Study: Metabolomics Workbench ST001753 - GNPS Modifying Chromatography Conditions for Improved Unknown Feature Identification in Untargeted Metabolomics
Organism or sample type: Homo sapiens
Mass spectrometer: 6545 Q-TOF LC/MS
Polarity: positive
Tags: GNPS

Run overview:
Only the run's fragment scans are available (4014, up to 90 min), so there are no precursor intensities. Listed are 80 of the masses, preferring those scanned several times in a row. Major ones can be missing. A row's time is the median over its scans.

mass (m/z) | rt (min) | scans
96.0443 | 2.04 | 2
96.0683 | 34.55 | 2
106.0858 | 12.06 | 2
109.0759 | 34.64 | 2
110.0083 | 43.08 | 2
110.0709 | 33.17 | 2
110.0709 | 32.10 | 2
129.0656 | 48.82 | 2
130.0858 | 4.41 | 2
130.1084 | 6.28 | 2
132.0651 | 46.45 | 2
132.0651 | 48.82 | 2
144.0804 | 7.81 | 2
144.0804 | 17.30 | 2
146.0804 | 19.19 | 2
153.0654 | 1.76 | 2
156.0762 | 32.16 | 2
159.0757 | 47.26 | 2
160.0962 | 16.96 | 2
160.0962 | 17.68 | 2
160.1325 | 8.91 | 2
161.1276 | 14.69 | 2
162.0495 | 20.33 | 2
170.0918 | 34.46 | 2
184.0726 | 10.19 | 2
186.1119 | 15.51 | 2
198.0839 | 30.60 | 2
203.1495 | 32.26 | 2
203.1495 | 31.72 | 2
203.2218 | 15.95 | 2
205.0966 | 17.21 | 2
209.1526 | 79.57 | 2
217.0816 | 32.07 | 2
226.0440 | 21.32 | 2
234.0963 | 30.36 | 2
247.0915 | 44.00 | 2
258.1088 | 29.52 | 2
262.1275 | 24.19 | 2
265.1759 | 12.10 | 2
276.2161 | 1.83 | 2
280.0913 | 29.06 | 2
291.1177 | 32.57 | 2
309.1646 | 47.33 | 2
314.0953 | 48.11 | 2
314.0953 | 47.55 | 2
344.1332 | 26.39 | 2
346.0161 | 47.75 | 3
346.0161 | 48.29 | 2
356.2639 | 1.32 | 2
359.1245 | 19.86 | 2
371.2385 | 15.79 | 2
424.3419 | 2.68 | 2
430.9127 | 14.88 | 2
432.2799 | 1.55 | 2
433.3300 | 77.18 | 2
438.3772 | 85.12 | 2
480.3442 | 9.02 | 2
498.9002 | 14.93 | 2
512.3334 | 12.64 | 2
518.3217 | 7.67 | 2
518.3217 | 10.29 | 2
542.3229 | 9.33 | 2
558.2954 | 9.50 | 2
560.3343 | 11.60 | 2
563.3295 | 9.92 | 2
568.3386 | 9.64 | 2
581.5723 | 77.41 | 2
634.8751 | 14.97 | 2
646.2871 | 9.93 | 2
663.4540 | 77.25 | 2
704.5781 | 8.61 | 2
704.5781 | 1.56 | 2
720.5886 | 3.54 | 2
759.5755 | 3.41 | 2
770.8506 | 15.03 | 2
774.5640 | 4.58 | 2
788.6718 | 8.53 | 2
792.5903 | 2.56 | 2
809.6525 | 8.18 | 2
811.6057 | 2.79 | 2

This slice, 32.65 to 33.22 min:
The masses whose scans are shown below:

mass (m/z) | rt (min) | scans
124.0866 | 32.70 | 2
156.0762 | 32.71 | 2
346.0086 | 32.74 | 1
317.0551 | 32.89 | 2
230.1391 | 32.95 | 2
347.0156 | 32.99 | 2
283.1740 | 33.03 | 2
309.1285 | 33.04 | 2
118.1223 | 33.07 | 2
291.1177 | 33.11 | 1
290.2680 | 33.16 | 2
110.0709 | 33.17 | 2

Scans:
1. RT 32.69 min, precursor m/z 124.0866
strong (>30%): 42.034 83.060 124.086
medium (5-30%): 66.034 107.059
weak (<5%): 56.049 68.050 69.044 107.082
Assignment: The ion is C6H10N3+.

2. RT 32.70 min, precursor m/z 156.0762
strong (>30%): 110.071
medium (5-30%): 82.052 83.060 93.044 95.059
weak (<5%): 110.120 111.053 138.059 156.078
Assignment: Fragment formulas: 110.071 C5H8N3+, 93.044 C5H5N2+. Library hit: histidine; C6H9N3O2; [M+H]+; NC(Cc1cnc[nH]1)C(=O)O. (Carboxylic acids and derivatives)

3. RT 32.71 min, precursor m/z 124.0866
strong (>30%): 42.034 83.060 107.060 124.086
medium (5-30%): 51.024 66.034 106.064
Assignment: The ion is C6H10N3+.

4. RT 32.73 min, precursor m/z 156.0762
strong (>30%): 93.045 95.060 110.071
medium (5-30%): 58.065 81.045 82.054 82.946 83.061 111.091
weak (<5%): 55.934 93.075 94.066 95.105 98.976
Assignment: Assigned ions: 110.071 C5H8N3+, 95.060 C5H7N2+, 93.045 C5H5N2+. Neutral formula C6H9N3O2 ([M+H]+); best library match histidine, SMILES [nH]1cncc1CC(N)C(=O)O. (Organic acids and derivatives / Carboxylic acids and derivatives)

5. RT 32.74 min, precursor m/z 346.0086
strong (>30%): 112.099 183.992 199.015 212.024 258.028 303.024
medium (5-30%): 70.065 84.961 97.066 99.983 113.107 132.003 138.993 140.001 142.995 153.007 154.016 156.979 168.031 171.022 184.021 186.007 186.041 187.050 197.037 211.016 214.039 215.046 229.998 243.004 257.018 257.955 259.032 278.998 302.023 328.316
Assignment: By mass alone: 113.107 C6H13N2+, 70.065 C4H8N+. Often a marker: 70.065 (proline immonium); isomers are possible.

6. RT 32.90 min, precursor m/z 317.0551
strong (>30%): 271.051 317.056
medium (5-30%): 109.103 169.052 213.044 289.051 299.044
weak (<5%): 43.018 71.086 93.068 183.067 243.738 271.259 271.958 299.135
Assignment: Precursor loses H2O to 299.044, CH2O2 to 271.051. By mass alone: 71.086 C5H11+. Candidate ion formulas, none certain: C12H15Cl2N4O2+, score 0.17.

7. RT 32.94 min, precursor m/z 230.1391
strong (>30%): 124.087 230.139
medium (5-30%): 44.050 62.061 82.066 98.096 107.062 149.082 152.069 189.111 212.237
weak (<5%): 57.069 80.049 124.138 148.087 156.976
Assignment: Assigned product ions: 149.082 C7H9N4+, 124.087 C6H10N3+, 82.066 C5H8N+, 44.050 C2H6N+. The ion is C12H16N5+. Class: Diazines.

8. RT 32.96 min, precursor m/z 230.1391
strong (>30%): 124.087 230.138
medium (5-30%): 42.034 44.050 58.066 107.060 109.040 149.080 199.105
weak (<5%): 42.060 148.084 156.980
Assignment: Ion formula probably C12H16N5+.

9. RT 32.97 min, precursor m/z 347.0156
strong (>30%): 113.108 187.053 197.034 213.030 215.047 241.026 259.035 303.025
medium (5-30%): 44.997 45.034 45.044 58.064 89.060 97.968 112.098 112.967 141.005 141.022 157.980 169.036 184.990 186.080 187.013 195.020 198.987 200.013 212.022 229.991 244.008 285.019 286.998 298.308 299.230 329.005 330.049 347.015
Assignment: Precursor loses H2O to 329.005, CO2 to 303.025. By mass alone: 113.108 C6H13N2+, 89.060 C4H9O2+, 58.064 C3H8N+, 45.034 C2H5O+. Often a marker: 89.060 (polyethylene glycol unit); isomers are possible.

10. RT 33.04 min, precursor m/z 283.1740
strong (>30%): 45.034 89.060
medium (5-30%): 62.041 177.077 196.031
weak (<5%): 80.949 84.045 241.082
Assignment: Peaks explained: 89.060 C4H9O2+, 45.034 C2H5O+. [M+H]+ of C12H26O7; best candidate, uncertain: Hexaethylene glycol, OCCOCCOCCOCCOCCOCCO.
Candidates for C12H26O7 [M+H]+, with the chance of each: Hexaethylene glycol, OCCOCCOCCOCCOCCOCCO 56%; none of these 44%

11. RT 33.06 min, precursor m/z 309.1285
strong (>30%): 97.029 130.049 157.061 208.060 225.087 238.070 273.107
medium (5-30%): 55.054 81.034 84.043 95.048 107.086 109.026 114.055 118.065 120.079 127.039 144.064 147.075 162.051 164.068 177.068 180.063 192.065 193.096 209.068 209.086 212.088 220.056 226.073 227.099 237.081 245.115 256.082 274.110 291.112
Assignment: Precursor loses 2 H2O to 273.107. [M+H]+ of C11H20N2O8; a weak lead is NC(=O)CCC(NCC(=O)C(O)C(O)C(O)CO)C(=O)O or something close to it. Class: Carboxylic acids and derivatives.
Candidates for C11H20N2O8 [M+H]+, with the chance of each: NC(=O)CCC(NCC(=O)C(O)C(O)C(O)CO)C(=O)O 35%; NC(=O)CCC(NC(C=O)C(O)C(O)C(O)CO)C(=O)O (in silico) 3%; none of these 62%

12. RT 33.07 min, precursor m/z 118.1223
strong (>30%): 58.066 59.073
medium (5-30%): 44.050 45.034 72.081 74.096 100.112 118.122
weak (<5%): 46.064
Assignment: Precursor loses H2O to 100.112, C2H6O to 72.081. Fragments: 100.112 C6H14N+, 74.096 C4H12N+, 72.081 C4H10N+, 58.066 C3H8N+, 45.034 C2H5O+. [M+H]+ of C6H15NO, probably N,N-Diethylethanolamine, CCN(CC)CCO. Class: Organonitrogen compounds.
Candidates for C6H15NO [M+H]+, with the chance of each: N,N-Diethylethanolamine, CCN(CC)CCO 80%; none of these 20%

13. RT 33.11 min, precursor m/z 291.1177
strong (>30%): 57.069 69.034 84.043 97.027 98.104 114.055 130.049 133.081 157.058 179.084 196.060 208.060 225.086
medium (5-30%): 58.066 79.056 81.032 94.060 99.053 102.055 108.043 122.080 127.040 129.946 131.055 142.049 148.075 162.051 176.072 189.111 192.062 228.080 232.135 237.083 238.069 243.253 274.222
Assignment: Appears at about the same time as scan 11, and the two masses fit one molecule, C11H20N2O8, as [M+H]+ there and [M+H-H2O]+ here. The ion is then C11H19N2O7+.

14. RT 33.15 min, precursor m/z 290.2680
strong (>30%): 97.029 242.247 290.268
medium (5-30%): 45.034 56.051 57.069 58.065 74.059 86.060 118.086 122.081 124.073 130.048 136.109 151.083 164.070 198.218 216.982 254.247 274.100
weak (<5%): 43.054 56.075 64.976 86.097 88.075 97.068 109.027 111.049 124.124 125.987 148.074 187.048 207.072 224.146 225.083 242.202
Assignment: Precursor loses 2 H2O to 254.247. Assigned product ions: 242.247 C15H32NO+, 58.065 C3H8N+, 57.069 C4H9+. Ion formula probably C16H36NO3+.
Candidates, with the chance of each: 16-hydroxypalmitic acid, O=C(O)CCCCCCCCCCCCCCCO as [M+NH4]+ 26%; N,N-bis(2-hydroxyethyl)dodecan-1-amine oxide, CCCCCCCCCCCC[N+]([O-])(CCO)CCO as [M+H]+ 9%; hydroxyhexadecanoate, CCCCCCCCCCCCCCC(O)C(=O)O as [M+NH4]+ 5%; none of these 60%

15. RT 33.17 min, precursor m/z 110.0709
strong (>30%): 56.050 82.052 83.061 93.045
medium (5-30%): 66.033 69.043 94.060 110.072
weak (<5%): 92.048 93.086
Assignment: Assigned ions: 93.045 C5H5N2+, 83.061 C4H7N2+, 66.033 C4H4N+, 56.050 C3H6N+. Ion C5H8N3+, likely [M+H]+ of C5H7N3; structure open.

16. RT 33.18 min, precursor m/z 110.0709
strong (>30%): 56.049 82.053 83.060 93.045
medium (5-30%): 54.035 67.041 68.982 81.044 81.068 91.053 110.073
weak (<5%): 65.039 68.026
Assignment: Fragment formulas: 93.045 C5H5N2+, 83.060 C4H7N2+, 81.044 C4H5N2+, 56.049 C3H6N+. Ion C5H8N3+, likely [M+H]+ of C5H7N3; structure open.

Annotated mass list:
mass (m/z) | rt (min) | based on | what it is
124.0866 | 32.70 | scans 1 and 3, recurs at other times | C6H10N3+ (perhaps background, or a peak's tail)
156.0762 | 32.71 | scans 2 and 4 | putatively histidine, C6H9N3O2 [M+H]+
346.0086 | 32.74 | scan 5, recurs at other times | unknown (perhaps background, or a peak's tail)
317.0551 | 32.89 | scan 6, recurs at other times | unknown (perhaps background, or a peak's tail)
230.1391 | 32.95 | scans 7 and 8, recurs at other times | C12H16N5+ (perhaps background, or a peak's tail)
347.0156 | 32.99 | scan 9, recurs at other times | unknown (perhaps background, or a peak's tail)
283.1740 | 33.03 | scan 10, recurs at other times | tentatively Hexaethylene glycol, C12H26O7 [M+H]+, usually a lab contaminant (perhaps background, or a peak's tail)
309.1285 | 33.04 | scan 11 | tentatively NC(=O)CCC(NCC(=O)C(O)C(O)C(O)CO)C(=O)O or an isomer, C11H20N2O8 [M+H]+
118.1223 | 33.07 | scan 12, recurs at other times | likely N,N-Diethylethanolamine, C6H15NO [M+H]+, usually a lab contaminant (perhaps background, or a peak's tail)
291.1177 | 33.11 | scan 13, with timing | probably [M+H-H2O]+ of the molecule that gives 309.1285 (tentatively NC(=O)CCC(NCC(=O)C(O)C(O)C(O)CO)C(=O)O or an isomer)
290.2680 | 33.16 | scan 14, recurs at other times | tentatively C16H36NO3+ (perhaps background, or a peak's tail)
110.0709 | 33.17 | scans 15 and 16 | probably C5H7N3 [M+H]+

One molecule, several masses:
- At 33.04 min, 2 masses probably come from one molecule, tentatively NC(=O)CCC(NCC(=O)C(O)C(O)C(O)CO)C(=O)O or an isomer (C11H20N2O8): 309.1285 [M+H]+ and 291.1177 [M+H-H2O]+.